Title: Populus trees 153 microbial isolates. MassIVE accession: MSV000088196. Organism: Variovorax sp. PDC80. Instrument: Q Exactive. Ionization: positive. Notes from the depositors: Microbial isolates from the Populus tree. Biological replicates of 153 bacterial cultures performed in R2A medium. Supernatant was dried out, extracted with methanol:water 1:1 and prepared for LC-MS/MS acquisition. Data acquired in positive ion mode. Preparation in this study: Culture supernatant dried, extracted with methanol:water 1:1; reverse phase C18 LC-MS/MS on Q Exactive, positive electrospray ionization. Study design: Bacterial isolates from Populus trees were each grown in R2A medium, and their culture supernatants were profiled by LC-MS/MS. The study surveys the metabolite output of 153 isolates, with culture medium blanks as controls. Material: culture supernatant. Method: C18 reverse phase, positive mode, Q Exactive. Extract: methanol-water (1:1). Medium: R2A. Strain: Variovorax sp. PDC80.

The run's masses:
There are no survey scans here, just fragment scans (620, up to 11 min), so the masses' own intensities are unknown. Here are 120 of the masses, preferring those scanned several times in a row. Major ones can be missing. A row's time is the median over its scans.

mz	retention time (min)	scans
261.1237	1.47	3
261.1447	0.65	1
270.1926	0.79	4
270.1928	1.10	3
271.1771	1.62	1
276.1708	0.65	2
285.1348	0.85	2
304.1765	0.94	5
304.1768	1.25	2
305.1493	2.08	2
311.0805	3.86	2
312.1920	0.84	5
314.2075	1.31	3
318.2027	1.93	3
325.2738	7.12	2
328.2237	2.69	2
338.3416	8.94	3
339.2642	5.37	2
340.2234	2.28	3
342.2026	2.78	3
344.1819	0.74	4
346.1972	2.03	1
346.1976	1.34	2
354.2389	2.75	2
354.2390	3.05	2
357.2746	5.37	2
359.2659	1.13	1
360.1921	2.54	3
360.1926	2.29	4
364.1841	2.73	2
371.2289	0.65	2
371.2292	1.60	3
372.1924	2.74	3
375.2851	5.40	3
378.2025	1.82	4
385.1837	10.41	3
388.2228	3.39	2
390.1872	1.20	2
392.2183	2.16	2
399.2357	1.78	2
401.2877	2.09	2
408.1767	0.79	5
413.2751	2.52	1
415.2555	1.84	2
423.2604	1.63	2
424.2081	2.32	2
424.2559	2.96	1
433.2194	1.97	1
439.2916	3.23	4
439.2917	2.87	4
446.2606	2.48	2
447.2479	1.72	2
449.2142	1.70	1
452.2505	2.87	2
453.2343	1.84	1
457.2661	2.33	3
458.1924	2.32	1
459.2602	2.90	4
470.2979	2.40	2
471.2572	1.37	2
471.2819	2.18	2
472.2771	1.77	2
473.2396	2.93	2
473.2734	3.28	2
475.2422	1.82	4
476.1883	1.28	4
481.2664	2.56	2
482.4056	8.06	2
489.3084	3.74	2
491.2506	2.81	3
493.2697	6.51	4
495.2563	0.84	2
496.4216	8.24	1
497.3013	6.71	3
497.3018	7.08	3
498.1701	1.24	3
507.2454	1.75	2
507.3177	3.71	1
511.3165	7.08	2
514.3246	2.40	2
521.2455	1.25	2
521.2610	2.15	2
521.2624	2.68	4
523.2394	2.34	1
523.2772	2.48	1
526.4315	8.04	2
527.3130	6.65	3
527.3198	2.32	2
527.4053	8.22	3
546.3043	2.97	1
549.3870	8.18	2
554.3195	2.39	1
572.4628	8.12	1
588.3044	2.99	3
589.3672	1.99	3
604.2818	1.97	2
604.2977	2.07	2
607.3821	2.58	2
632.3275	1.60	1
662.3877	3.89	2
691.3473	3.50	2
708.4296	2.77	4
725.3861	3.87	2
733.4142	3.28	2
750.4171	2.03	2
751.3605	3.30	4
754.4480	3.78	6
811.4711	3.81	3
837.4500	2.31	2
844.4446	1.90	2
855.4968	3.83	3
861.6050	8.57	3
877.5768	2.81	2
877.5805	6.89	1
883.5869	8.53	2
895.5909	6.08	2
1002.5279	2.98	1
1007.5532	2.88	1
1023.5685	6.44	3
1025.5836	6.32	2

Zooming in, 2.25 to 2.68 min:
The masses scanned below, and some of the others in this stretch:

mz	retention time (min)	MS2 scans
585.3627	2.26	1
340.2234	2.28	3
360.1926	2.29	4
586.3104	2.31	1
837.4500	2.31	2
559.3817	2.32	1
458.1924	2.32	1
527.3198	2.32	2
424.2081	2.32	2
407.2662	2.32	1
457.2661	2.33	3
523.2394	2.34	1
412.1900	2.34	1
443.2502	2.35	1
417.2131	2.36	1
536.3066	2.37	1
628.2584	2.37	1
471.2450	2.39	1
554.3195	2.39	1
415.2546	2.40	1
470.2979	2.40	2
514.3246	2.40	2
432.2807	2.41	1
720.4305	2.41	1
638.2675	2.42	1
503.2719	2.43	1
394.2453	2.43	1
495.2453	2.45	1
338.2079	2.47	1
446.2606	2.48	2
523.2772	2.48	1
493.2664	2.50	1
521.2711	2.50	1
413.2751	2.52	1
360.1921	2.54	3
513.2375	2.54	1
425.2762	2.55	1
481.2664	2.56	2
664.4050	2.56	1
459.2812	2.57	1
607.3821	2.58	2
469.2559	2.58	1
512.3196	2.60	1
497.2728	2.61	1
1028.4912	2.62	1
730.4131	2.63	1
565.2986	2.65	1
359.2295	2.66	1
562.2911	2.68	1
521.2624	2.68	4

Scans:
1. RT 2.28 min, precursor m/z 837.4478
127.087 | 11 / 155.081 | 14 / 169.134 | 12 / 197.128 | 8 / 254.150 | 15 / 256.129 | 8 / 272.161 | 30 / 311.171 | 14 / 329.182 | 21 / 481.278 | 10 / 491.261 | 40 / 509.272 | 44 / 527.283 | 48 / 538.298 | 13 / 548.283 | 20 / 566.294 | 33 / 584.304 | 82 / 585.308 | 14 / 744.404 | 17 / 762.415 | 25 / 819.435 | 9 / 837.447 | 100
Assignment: Neutral losses: C2H5NO2 to 762.415. Small ions: 169.134 C9H17N2O+, 155.081 C7H11N2O2+, 127.087 C6H11N2O+. No formula scored well. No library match.

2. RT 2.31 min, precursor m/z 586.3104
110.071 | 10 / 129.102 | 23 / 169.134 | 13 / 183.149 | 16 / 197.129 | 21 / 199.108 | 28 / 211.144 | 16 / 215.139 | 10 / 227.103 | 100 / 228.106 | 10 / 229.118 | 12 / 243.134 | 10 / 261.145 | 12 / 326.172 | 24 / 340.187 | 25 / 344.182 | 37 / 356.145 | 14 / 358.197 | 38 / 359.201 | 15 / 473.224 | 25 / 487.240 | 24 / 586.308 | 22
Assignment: Likely formula C26H43N5O10 ([M+H]+, ion C26H44N5O10+). Confidence 0.87.
Fragment ions:
110.071 C5H8N3+
169.134 C9H17N2O+
183.149 C10H19N2O+
197.129 C10H17N2O2+
199.108 C9H15N2O3+
211.144 C11H19N2O2+
215.139 C10H19N2O3+
227.103 C10H15N2O4+
229.118 C10H17N2O4+
243.134 C11H19N2O4+
261.145 C11H21N2O5+
326.172 C15H24N3O5+
340.187 C16H26N3O5+
344.182 C15H26N3O6+
356.145 C15H22N3O7+
358.197 C16H28N3O6+
473.224 C20H33N4O9+
487.240 C21H35N4O9+
586.308 C26H44N5O10+ (precursor)

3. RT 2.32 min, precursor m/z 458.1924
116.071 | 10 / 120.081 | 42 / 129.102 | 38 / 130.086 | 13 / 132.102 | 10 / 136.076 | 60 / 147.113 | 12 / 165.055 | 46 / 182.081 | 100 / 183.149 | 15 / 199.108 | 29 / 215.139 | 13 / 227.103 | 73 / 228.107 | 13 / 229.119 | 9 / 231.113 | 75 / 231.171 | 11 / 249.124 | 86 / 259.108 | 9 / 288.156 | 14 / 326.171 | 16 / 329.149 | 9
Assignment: Tentatively Glu-Phe-Tyr, NC(CCC(=O)O)C(=O)NC(Cc1ccccc1)C(=O)NC(Cc1ccc(O)cc1)C(=O)O or a related isomer (C23H27N3O7, [M+H]+). Confidence 0.56. Class: Polypeptides.
Fragment ions:
116.071 C5H10NO2+
120.081 C8H10N+
130.086 C6H12NO2+
132.102 C6H14NO2+
136.076 C8H10NO+
147.113 C6H15N2O2+
165.055 C9H9O3+
182.081 C9H12NO3+
183.149 C10H19N2O+
199.108 C9H15N2O3+
215.139 C10H19N2O3+
227.103 C10H15N2O4+
229.119 C10H17N2O4+
231.113 C13H15N2O2+
249.124 C13H17N2O3+
259.108 C14H15N2O3+
288.156 C12H22N3O5+
326.171 C15H24N3O5+
329.149 C18H21N2O4+

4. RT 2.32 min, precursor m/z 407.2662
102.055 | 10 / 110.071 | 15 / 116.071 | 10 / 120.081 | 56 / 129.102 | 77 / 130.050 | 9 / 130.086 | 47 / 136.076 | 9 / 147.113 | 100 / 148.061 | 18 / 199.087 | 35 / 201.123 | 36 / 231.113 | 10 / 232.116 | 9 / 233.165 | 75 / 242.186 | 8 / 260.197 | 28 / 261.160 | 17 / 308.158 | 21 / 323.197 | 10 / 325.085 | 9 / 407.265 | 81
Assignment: Tentative composition C21H35N4O4+. A better scan would help confirm this. Confidence 0.54.
Fragment ions:
102.055 C4H8NO2+
110.071 C5H8N3+
116.071 C5H10NO2+
120.081 C8H10N+
130.050 C5H8NO3+
130.086 C6H12NO2+
136.076 C8H10NO+
147.113 C6H15N2O2+
148.061 C5H10NO4+
199.087 C12H11N2O+
201.123 C9H17N2O3+
231.113 C13H15N2O2+
233.165 C14H21N2O+
242.186 C12H24N3O2+
260.197 C12H26N3O3+
261.160 C15H21N2O2+
323.197 C17H27N2O4+
407.265 C21H35N4O4+ (precursor)

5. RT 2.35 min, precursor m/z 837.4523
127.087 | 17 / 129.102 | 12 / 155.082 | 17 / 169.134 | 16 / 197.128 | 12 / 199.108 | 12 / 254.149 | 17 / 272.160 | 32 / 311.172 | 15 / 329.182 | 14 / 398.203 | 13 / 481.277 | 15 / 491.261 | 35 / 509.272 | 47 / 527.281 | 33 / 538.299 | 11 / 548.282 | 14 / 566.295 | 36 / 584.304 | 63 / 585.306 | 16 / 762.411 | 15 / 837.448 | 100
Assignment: Tentative composition C42H61N8O10+. This ion alone may not settle the call. Confidence 0.55.
Fragment ions:
127.087 C6H11N2O+
155.082 C7H11N2O2+
169.134 C9H17N2O+
197.128 C10H17N2O2+
199.108 C9H15N2O3+
254.149 C12H20N3O3+
272.160 C12H22N3O4+
509.272 C23H37N6O7+
538.299 C24H40N7O7+
548.282 C25H38N7O7+
762.411 C41H56N5O9+
837.448 C42H61N8O10+ (precursor)

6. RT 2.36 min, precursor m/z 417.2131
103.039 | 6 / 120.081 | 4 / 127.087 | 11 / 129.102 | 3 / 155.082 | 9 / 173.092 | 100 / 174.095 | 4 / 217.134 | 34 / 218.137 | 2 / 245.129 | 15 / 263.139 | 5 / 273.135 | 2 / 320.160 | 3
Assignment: Tentatively O=C(O)CNC(=O)C1CCCN1C(=O)C(Cc1ccccc1)NC(=O)C1CCCN1 or a related isomer (C21H28N4O5, [M+H]+). Confidence 0.53.
Fragment ions:
103.039 C4H7O3+
127.087 C6H11N2O+
155.082 C7H11N2O2+
173.092 C7H13N2O3+
217.134 C13H17N2O+
245.129 C14H17N2O2+
263.139 C14H19N2O3+

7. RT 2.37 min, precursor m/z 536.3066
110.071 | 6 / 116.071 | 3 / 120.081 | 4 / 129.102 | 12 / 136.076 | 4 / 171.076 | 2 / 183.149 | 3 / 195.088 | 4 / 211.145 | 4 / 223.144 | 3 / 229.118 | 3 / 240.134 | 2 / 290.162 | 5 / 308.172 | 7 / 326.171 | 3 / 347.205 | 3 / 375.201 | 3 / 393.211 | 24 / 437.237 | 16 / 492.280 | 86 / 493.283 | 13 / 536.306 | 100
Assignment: Tentative composition C24H43N5NaO7+. Confidence 0.55.
Fragment ions:
110.071 C5H8N3+
120.081 C8H10N+
136.076 C8H10NO+
195.088 C8H11N4O2+
211.145 C11H19N2O2+
290.162 C14H20N5O2+
308.172 C14H22N5O3+
393.211 C17H30N4NaO5+
437.237 C19H34N4NaO6+
492.280 C22H39N5NaO6+
536.306 C24H43N5NaO7+ (precursor)

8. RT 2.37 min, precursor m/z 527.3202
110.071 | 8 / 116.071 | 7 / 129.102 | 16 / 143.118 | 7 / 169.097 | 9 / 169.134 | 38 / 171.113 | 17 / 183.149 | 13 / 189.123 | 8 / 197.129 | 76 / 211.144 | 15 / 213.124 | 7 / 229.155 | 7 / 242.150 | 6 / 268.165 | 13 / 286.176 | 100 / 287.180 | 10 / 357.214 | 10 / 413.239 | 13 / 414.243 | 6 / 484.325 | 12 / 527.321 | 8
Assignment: Likely formula C24H42N6O7 ([M+H]+, ion C24H43N6O7+). Confidence 0.89. Class: Polypeptides.
Fragment ions:
110.071 C5H8N3+
116.071 C5H10NO2+
143.118 C7H15N2O+
169.097 C8H13N2O2+
169.134 C9H17N2O+
171.113 C8H15N2O2+
183.149 C10H19N2O+
189.123 C8H17N2O3+
197.129 C10H17N2O2+
211.144 C11H19N2O2+
213.124 C10H17N2O3+
229.155 C11H21N2O3+
242.150 C11H20N3O3+
268.165 C13H22N3O3+
286.176 C13H24N3O4+
357.214 C16H29N4O5+
413.239 C19H33N4O6+
527.321 C24H43N6O7+ (precursor)

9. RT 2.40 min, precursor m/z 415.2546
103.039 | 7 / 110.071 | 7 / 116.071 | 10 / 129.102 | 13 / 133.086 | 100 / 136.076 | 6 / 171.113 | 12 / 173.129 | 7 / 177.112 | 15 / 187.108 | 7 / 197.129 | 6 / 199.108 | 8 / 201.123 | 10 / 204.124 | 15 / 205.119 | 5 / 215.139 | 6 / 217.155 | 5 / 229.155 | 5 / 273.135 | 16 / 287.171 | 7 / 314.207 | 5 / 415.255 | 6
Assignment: Likely formula C19H34N4O6 ([M+H]+, ion C19H35N4O6+). A better scan would help confirm this. Confidence 0.78.
Structure candidates for C19H34N4O6 [M+H]+, most likely first:
CC(C)C(NC(=O)C(NC(=O)C1CCCN1C(=O)C(N)C(C)O)C(C)C)C(=O)O (in silico) 0.13
none of these 0.87
Fragment ions:
103.039 C4H7O3+
110.071 C5H8N3+
116.071 C5H10NO2+
133.086 C6H13O3+
136.076 C8H10NO+
171.113 C8H15N2O2+
173.129 C8H17N2O2+
177.112 C8H17O4+
187.108 C8H15N2O3+
197.129 C10H17N2O2+
199.108 C9H15N2O3+
201.123 C9H17N2O3+
205.119 C8H17N2O4+
215.139 C10H19N2O3+
217.155 C10H21N2O3+
229.155 C11H21N2O3+
287.171 C12H23N4O4+
314.207 C15H28N3O4+
415.255 C19H35N4O6+ (precursor)

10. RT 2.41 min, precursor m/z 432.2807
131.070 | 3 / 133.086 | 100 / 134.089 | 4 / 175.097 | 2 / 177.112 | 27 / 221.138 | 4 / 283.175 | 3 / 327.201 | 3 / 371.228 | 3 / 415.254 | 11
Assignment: Appears at about the same time as scan 9, and together they fit one molecule, C19H34N4O6, as [M+H]+ there and [M+NH4]+ here. Going by this scan only: Nonaethylene glycol, OCCOCCOCCOCCOCCOCCOCCOCCOCCO; C18H38O10, [M+NH4]+. No standard was run. Confidence 0.92. Class: Organooxygen compounds.
Structure candidates for C18H38O10 [M+NH4]+, most likely first:
Nonaethylene glycol, OCCOCCOCCOCCOCCOCCOCCOCCOCCO 0.92
none of these 0.08
Fragment ions:
133.086 C6H13O3+ (*CCOCCOCCO)
177.112 C8H17O4+ (*CCOCCOCCOCCO)
221.138 C10H21O5+ (*CCOCCOCCOCCOCCO)
415.254 C18H39O10+

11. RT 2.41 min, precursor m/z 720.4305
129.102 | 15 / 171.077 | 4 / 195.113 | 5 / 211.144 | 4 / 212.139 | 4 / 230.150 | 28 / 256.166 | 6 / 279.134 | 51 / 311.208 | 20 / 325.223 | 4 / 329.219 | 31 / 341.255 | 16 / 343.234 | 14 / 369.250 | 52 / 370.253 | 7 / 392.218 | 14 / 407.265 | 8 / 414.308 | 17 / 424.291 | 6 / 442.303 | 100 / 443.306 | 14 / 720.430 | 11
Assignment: Tentatively CCC(C)C(NC(=O)C(NC(=O)C(CCCCN)NC(=O)C(N)C(C)O)C(C)C)C(=O)N1CCCC1C(=O)NC(Cc1ccc(O)cc1)C(=O)O or a related isomer (C35H57N7O9, [M+H]+). Confidence 0.50.
Fragment ions:
171.077 C7H11N2O3+
195.113 C10H15N2O2+
211.144 C11H19N2O2+
212.139 C10H18N3O2+
230.150 C10H20N3O3+
256.166 C12H22N3O3+
279.134 C14H19N2O4+
329.219 C15H29N4O4+
341.255 C17H33N4O3+
343.234 C16H31N4O4+
414.308 C20H40N5O4+
720.430 C35H58N7O9+ (precursor)

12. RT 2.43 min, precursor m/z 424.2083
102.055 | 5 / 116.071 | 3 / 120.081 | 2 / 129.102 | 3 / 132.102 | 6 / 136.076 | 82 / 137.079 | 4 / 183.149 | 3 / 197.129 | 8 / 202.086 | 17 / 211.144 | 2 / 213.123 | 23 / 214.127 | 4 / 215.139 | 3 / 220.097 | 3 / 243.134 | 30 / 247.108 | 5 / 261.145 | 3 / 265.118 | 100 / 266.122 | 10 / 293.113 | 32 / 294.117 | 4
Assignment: Tentatively Tyr-Leu-Glu, CC(C)CC(NC(=O)C(N)Cc1ccc(O)cc1)C(=O)NC(CCC(=O)O)C(=O)O or a related isomer (C20H29N3O7, [M+H]+). Confidence 0.51.
Fragment ions:
102.055 C4H8NO2+
132.102 C6H14NO2+
136.076 C8H10NO+
197.129 C10H17N2O2+
202.086 C12H12NO2+
213.123 C10H17N2O3+
243.134 C11H19N2O4+
247.108 C13H15N2O3+
265.118 C13H17N2O4+
293.113 C14H17N2O5+

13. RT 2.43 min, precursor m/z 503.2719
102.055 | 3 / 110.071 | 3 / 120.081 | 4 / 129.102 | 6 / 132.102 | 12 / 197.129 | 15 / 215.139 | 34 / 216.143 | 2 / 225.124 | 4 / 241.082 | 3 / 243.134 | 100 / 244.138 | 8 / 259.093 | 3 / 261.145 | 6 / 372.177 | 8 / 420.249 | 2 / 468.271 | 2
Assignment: Tentatively CC(C)CC(N)C(=O)NC(CCC(=O)O)C(=O)NC(CCC(=O)O)C(=O)NC(CC(C)C)C(=O)O or a related isomer (C22H38N4O9, [M+H]+). Confidence 0.51. Class: Polypeptides.
Structure candidates for C22H38N4O9 [M+H]+, most likely first:
CC(C)CC(N)C(=O)NC(CCC(=O)O)C(=O)NC(CCC(=O)O)C(=O)NC(CC(C)C)C(=O)O 0.16
none of these 0.84
Fragment ions:
132.102 C6H14NO2+
197.129 C10H17N2O2+
215.139 C10H19N2O3+
243.134 C11H19N2O4+
261.145 C11H21N2O5+
372.177 C16H26N3O7+

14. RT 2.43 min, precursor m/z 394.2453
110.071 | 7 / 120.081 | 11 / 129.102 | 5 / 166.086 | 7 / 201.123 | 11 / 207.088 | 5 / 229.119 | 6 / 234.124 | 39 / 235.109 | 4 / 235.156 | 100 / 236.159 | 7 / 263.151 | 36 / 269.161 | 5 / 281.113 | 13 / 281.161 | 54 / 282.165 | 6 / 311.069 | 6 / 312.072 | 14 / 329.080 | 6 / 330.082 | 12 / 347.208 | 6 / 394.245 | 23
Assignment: Ranked ion formulas (unconfirmed): C19H32N5O4+ 0.84. The first would be C19H31N5O4 as [M+H]+. Under C19H32N5O4+: assigned product ions: 347.208 C18H27N4O3+, 281.161 C13H21N4O3+, 269.161 C12H21N4O3+, 263.151 C13H19N4O2+, 235.156 C12H19N4O+, 234.124 C12H16N3O2+, 229.119 C10H17N2O4+, 207.088 C9H11N4O2+, 201.123 C9H17N2O3+, 166.086 C9H12NO2+, 120.081 C8H10N+, 110.071 C5H8N3+. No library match.

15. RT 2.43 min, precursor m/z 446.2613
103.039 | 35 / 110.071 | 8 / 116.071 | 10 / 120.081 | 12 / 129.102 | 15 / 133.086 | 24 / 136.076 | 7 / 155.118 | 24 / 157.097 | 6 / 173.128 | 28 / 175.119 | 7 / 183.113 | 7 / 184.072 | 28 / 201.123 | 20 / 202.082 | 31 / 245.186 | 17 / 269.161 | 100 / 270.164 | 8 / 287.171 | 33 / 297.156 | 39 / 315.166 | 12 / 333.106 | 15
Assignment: Tentative composition C19H36N5O7+. Confidence 0.83.
Structure candidates for C19H35N5O7 [M+H]+, most likely first:
CCC(C)C(NC(=O)CNC(=O)CNC(=O)C(N)CO)C(=O)NC(CC(C)C)C(=O)O (in silico) 0.08
CCC(C)C(N)C(=O)NCC(=O)NC(CO)C(=O)NCC(=O)NC(CC(C)C)C(=O)O 0.04
none of these 0.88
Fragment ions:
103.039 C4H7O3+
110.071 C5H8N3+
116.071 C5H10NO2+
120.081 C8H10N+
133.086 C6H13O3+
136.076 C8H10NO+
155.118 C8H15N2O+
157.097 C7H13N2O2+
173.128 C8H17N2O2+
175.119 C6H15N4O2+
183.113 C9H15N2O2+
184.072 C7H10N3O3+
201.123 C9H17N2O3+
202.082 C7H12N3O4+
245.186 C12H25N2O3+
269.161 C12H21N4O3+
287.171 C12H23N4O4+
297.156 C13H21N4O4+
315.166 C13H23N4O5+

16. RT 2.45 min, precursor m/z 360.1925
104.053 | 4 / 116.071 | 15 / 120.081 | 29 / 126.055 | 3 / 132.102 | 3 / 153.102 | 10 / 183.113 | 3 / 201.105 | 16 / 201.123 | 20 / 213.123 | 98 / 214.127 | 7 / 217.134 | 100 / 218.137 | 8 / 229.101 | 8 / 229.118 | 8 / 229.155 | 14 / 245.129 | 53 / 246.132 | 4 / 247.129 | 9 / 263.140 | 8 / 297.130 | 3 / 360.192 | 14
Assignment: Likely Phe-Pro-Pro, NC(Cc1ccccc1)C(=O)N1CCCC1C(=O)N1CCCC1C(=O)O or a close isomer (C19H25N3O4, [M+H]+). Confidence 0.74. Class: Polypeptides.
Fragment ions:
116.071 C5H10NO2+
120.081 C8H10N+
153.102 C8H13N2O+
201.123 C9H17N2O3+
213.123 C10H17N2O3+
217.134 C13H17N2O+
229.101 C18H13+
229.118 C10H17N2O4+
229.155 C11H21N2O3+
245.129 C14H17N2O2+
263.140 C14H19N2O3+
360.192 C19H26N3O4+ (precursor)

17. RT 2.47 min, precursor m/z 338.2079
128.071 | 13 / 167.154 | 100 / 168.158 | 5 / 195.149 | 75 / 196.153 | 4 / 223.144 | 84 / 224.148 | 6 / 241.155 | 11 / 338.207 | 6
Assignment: Likely formula C17H27N3O4 ([M+H]+, ion C17H28N3O4+). Confidence 0.89. Class: Carboxylic acids and derivatives.
Fragment ions:
128.071 C6H10NO2+
167.154 C10H19N2+
195.149 C11H19N2O+
223.144 C12H19N2O2+
241.155 C12H21N2O3+
338.207 C17H28N3O4+ (precursor)

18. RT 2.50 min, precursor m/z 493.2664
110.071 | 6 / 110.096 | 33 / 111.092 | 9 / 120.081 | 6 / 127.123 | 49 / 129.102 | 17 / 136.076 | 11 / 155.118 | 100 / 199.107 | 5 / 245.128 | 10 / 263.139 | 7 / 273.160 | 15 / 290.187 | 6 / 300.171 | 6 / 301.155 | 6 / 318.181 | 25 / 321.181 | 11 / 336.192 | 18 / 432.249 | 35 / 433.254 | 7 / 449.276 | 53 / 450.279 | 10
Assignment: Neutral losses: CO2 to 449.276. Small ions: 155.118 C8H15N2O+, 136.076 C8H10NO+, 127.123 C7H15N2+, 120.081 C8H10N+, 111.092 C6H11N2+, 110.096 C7H12N+, 110.071 C5H8N3+. Ranked ion formulas (unconfirmed): C24H37N4O7+ 0.17. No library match.

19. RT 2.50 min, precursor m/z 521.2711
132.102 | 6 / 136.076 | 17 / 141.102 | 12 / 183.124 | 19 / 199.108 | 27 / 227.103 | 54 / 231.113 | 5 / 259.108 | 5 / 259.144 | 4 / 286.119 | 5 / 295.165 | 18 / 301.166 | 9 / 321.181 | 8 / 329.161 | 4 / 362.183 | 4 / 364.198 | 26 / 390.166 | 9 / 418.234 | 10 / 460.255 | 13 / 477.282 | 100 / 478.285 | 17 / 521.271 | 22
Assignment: Tentative composition C24H37N6O7+. Confidence 0.60.
Fragment ions:
132.102 C6H14NO2+
136.076 C8H10NO+
141.102 C7H13N2O+
183.124 C8H15N4O+
199.108 C9H15N2O3+
227.103 C10H15N2O4+
231.113 C13H15N2O2+
259.108 C14H15N2O3+
259.144 C15H19N2O2+
286.119 C15H16N3O3+
295.165 C15H23N2O4+
321.181 C17H25N2O4+
362.183 C17H24N5O4+
364.198 C17H26N5O4+
390.166 C19H24N3O6+
418.234 C22H32N3O5+
460.255 C23H34N5O5+
477.282 C23H37N6O5+
521.271 C24H37N6O7+ (precursor)

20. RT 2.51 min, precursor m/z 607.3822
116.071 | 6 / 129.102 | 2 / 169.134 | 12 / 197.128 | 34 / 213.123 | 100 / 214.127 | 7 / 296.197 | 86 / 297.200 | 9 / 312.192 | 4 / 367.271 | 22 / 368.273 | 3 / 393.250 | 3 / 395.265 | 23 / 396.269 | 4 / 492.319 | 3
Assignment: Tentatively CC(C)C(NC(=O)C1CCCN1)C(=O)NC(C(=O)NC(C(=O)N1CCCC1C(=O)N1CCCC1C(=O)O)C(C)C)C(C)C or a related isomer (C30H50N6O7, [M+H]+). Confidence 0.65. Class: Polypeptides.
Fragment ions:
116.071 C5H10NO2+
169.134 C9H17N2O+
197.128 C10H17N2O2+
213.123 C10H17N2O3+
296.197 C15H26N3O3+
312.192 C15H26N3O4+
395.265 C20H35N4O4+

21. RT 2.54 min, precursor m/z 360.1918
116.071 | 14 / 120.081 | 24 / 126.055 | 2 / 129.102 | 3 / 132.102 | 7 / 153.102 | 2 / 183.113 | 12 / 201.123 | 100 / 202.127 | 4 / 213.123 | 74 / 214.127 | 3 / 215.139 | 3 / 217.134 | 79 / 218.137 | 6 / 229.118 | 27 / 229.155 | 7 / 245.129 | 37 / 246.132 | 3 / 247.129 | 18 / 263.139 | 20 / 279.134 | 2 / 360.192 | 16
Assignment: Likely Phe-Pro-Pro, NC(Cc1ccccc1)C(=O)N1CCCC1C(=O)N1CCCC1C(=O)O or a close isomer (C19H25N3O4, [M+H]+). Confidence 0.74. Class: Polypeptides.
Fragment ions:
116.071 C5H10NO2+
120.081 C8H10N+
132.102 C6H14NO2+
183.113 C9H15N2O2+
201.123 C9H17N2O3+
213.123 C10H17N2O3+
217.134 C13H17N2O+
229.118 C10H17N2O4+
229.155 C11H21N2O3+
245.129 C14H17N2O2+
263.139 C14H19N2O3+
360.192 C19H26N3O4+ (precursor)

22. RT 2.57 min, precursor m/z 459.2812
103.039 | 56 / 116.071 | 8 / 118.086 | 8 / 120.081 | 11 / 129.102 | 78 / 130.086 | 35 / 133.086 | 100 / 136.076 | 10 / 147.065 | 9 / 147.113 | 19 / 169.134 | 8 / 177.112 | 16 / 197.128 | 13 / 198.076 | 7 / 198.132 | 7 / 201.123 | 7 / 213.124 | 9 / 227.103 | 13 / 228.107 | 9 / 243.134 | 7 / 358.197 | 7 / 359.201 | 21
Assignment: Small ions: 169.134 C9H17N2O+, 147.113 C6H15N2O2+, 147.065 C6H11O4+, 136.076 C8H10NO+, 133.086 C6H13O3+, 130.086 C6H12NO2+, 120.081 C8H10N+, 118.086 C5H12NO2+, 116.071 C5H10NO2+, 103.039 C4H7O3+. Ranked ion formulas (unconfirmed): C21H39N4O7+ 0.21. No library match.

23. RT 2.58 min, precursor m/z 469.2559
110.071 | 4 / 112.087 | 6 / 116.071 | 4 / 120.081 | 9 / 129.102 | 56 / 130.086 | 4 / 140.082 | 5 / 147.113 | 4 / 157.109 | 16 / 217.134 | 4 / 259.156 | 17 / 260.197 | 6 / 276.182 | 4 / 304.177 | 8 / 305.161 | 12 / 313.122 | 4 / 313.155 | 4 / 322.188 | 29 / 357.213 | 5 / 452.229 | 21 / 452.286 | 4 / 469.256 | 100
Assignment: Tentatively Arg-Phe-Phe, NC(N)=NCCCC(N)C(=O)NC(Cc1ccccc1)C(=O)NC(Cc1ccccc1)C(=O)O or a related isomer (C24H32N6O4, [M+H]+). Confidence 0.52. Class: Polypeptides.
Structure candidates for C24H32N6O4 [M+H]+, most likely first:
Arg-Phe-Phe, NC(N)=NCCCC(N)C(=O)NC(Cc1ccccc1)C(=O)NC(Cc1ccccc1)C(=O)O 0.39
Phe-Arg-Phe, NC(N)=NCCCC(NC(=O)C(N)Cc1ccccc1)C(=O)NC(Cc1ccccc1)C(=O)O 0.05
none of these 0.56
Fragment ions:
110.071 C5H8N3+
112.087 C5H10N3+
116.071 C5H10NO2+
120.081 C8H10N+
130.086 C6H12NO2+
140.082 C6H10N3O+
147.113 C6H15N2O2+
157.109 C6H13N4O+
217.134 C13H17N2O+
259.156 C14H19N4O+
260.197 C12H26N3O3+
276.182 C14H22N5O+
304.177 C15H22N5O2+
305.161 C15H21N4O3+
313.155 C18H21N2O3+
322.188 C15H24N5O3+
452.229 C24H30N5O4+
469.256 C24H33N6O4+ (precursor)

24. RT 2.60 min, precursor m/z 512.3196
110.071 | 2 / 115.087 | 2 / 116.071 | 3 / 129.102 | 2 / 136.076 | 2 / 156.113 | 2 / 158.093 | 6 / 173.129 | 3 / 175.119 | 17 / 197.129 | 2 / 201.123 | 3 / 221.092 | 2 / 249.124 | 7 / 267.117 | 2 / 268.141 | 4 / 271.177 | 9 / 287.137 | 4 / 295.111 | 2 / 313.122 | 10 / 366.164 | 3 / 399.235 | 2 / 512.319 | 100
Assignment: Likely formula C23H41N7O6 ([M+H]+, ion C23H42N7O6+). Confidence 0.77.
Fragment ions:
110.071 C5H8N3+
115.087 C5H11N2O+
116.071 C5H10NO2+
136.076 C8H10NO+
156.113 C7H14N3O+
158.093 C6H12N3O2+
173.129 C8H17N2O2+
175.119 C6H15N4O2+
197.129 C10H17N2O2+
201.123 C9H17N2O3+
221.092 C11H13N2O3+
249.124 C13H17N2O3+
268.141 C11H18N5O3+
271.177 C12H23N4O3+
287.137 C13H21NO6+•
366.164 C15H22N6O5+•
399.235 C17H31N6O5+
512.319 C23H42N7O6+ (precursor)

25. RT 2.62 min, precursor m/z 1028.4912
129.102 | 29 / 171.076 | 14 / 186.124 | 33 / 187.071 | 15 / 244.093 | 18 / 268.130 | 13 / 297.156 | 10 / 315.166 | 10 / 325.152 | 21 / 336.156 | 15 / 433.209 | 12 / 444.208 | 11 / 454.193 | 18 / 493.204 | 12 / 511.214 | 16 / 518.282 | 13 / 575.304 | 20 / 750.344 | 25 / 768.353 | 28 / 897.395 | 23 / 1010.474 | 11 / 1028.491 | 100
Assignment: Small ions: 171.076 C7H11N2O3+. No formula scored well. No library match.

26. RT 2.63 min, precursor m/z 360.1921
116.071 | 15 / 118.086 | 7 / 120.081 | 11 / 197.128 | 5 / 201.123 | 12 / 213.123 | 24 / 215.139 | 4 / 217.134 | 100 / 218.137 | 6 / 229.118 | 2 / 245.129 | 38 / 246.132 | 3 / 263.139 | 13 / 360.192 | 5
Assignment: Tentatively Pro-Phe-Pro, O=C(NC(Cc1ccccc1)C(=O)N1CCCC1C(=O)O)C1CCCN1 or a related isomer (C19H25N3O4, [M+H]+). Confidence 0.51. Class: Polypeptides.
Structure candidates for C19H25N3O4 [M+H]+, most likely first:
Pro-Phe-Pro, O=C(NC(Cc1ccccc1)C(=O)N1CCCC1C(=O)O)C1CCCN1 0.28
Phe-Pro-Pro, NC(Cc1ccccc1)C(=O)N1CCCC1C(=O)N1CCCC1C(=O)O 0.22
none of these 0.50
Fragment ions:
116.071 C5H10NO2+
118.086 C5H12NO2+
120.081 C8H10N+
197.128 C10H17N2O2+
201.123 C9H17N2O3+
213.123 C10H17N2O3+
217.134 C13H17N2O+
245.129 C14H17N2O2+
263.139 C14H19N2O3+
360.192 C19H26N3O4+ (precursor)

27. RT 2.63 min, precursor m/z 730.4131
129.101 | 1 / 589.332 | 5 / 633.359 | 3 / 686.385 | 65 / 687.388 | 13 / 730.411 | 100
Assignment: Likely CC(C)C(NC(=O)C(NC(=O)C1CCCN1C(=O)C(N)C(C)O)C(C)C)C(=O)NC(C(=O)N1CCCC1C(=O)N1CCCC1C(=O)O)C(C)C or a close isomer (C34H57N7O9, [M+Na]+). Confidence 0.73. Class: Polypeptides. This ion alone may not settle the call.
Fragment ions:
589.332 C27H46N6NaO7+
686.385 C32H53N7NaO8+
730.411 C34H57N7NaO9+ (precursor)

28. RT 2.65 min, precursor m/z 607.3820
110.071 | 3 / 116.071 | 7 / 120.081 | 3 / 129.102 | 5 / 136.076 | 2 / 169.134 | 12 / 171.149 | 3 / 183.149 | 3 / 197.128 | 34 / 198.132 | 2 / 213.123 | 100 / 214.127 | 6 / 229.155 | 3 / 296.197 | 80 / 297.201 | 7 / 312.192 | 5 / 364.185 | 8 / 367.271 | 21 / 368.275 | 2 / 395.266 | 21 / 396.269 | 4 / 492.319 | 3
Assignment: Tentatively CC(C)C(NC(=O)C1CCCN1)C(=O)NC(C(=O)NC(C(=O)N1CCCC1C(=O)N1CCCC1C(=O)O)C(C)C)C(C)C or a related isomer (C30H50N6O7, [M+H]+). Confidence 0.65. Class: Polypeptides.
Fragment ions:
116.071 C5H10NO2+
169.134 C9H17N2O+
197.128 C10H17N2O2+
213.123 C10H17N2O3+
296.197 C15H26N3O3+
312.192 C15H26N3O4+
395.266 C20H35N4O4+

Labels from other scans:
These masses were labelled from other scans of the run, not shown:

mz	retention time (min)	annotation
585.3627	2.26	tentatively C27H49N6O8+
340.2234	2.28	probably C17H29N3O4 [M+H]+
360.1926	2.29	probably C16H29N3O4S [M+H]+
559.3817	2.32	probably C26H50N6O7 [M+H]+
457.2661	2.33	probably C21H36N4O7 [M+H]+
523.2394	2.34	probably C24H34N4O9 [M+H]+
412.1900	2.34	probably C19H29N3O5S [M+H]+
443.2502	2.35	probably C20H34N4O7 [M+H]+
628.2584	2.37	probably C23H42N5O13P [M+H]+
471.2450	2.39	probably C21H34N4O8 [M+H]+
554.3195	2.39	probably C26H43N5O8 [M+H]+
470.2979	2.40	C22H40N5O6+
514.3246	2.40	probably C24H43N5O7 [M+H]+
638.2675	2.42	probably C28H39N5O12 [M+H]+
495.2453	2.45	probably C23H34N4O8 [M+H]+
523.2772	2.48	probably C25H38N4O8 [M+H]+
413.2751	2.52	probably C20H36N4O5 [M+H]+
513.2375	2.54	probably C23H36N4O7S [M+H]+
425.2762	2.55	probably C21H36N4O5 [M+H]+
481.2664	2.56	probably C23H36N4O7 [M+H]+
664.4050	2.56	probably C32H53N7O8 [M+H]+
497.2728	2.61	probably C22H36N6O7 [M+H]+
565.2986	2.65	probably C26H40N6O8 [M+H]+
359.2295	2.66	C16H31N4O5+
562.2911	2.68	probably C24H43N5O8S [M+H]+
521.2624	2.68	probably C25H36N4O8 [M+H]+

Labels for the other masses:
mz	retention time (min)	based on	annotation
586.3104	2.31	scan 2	probably C26H43N5O10 [M+H]+
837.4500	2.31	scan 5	tentatively C42H61N8O10+
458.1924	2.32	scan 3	tentatively Glu-Phe-Tyr or an isomer, C23H27N3O7 [M+H]+
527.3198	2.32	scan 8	probably C24H42N6O7 [M+H]+
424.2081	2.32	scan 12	tentatively Tyr-Leu-Glu or an isomer, C20H29N3O7 [M+H]+
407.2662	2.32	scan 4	tentatively C21H35N4O4+
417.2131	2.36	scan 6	tentatively O=C(O)CNC(=O)C1CCCN1C(=O)C(Cc1ccccc1)NC(=O)C1CCCN1 or an isomer, C21H28N4O5 [M+H]+
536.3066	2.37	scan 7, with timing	probably [M+Na]+ of the molecule that gives 514.3246 (C24H43N5O7)
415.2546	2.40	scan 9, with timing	probably C19H34N4O6 [M+H]+, though it may just be [M+H]+ of the molecule that gives 432.2807 (Nonaethylene glycol), usually a lab contaminant
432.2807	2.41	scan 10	Nonaethylene glycol, C18H38O10 [M+NH4]+, usually a lab contaminant
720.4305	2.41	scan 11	tentatively CCC(C)C(NC(=O)C(NC(=O)C(CCCCN)NC(=O)C(N)C(C)O)C(C)C)C(=O)N1CCCC1C(=O)NC(Cc1ccc(O)cc1)C(=O)O or an isomer, C35H57N7O9 [M+H]+
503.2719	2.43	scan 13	tentatively CC(C)CC(N)C(=O)NC(CCC(=O)O)C(=O)NC(CCC(=O)O)C(=O)NC(CC(C)C)C(=O)O or an isomer, C22H38N4O9 [M+H]+
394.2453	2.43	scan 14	no label
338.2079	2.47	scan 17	probably C17H27N3O4 [M+H]+
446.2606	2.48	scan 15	tentatively C19H36N5O7+
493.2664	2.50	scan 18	no label
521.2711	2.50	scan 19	tentatively C24H37N6O7+
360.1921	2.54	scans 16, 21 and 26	likely Phe-Pro-Pro or an isomer, C19H25N3O4 [M+H]+
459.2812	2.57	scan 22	no label
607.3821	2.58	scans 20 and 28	tentatively CC(C)C(NC(=O)C1CCCN1)C(=O)NC(C(=O)NC(C(=O)N1CCCC1C(=O)N1CCCC1C(=O)O)C(C)C)C(C)C or an isomer, C30H50N6O7 [M+H]+
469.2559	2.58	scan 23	tentatively Arg-Phe-Phe or an isomer, C24H32N6O4 [M+H]+
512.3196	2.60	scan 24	probably C23H41N7O6 [M+H]+
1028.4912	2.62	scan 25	no label
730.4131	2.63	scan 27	likely CC(C)C(NC(=O)C(NC(=O)C1CCCN1C(=O)C(N)C(C)O)C(C)C)C(=O)NC(C(=O)N1CCCC1C(=O)N1CCCC1C(=O)O)C(C)C or an isomer, C34H57N7O9 [M+Na]+

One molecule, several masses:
- At 2.40 min, 2 masses probably come from one molecule, C24H43N5O7: 514.3246 [M+H]+ and 536.3066 [M+Na]+.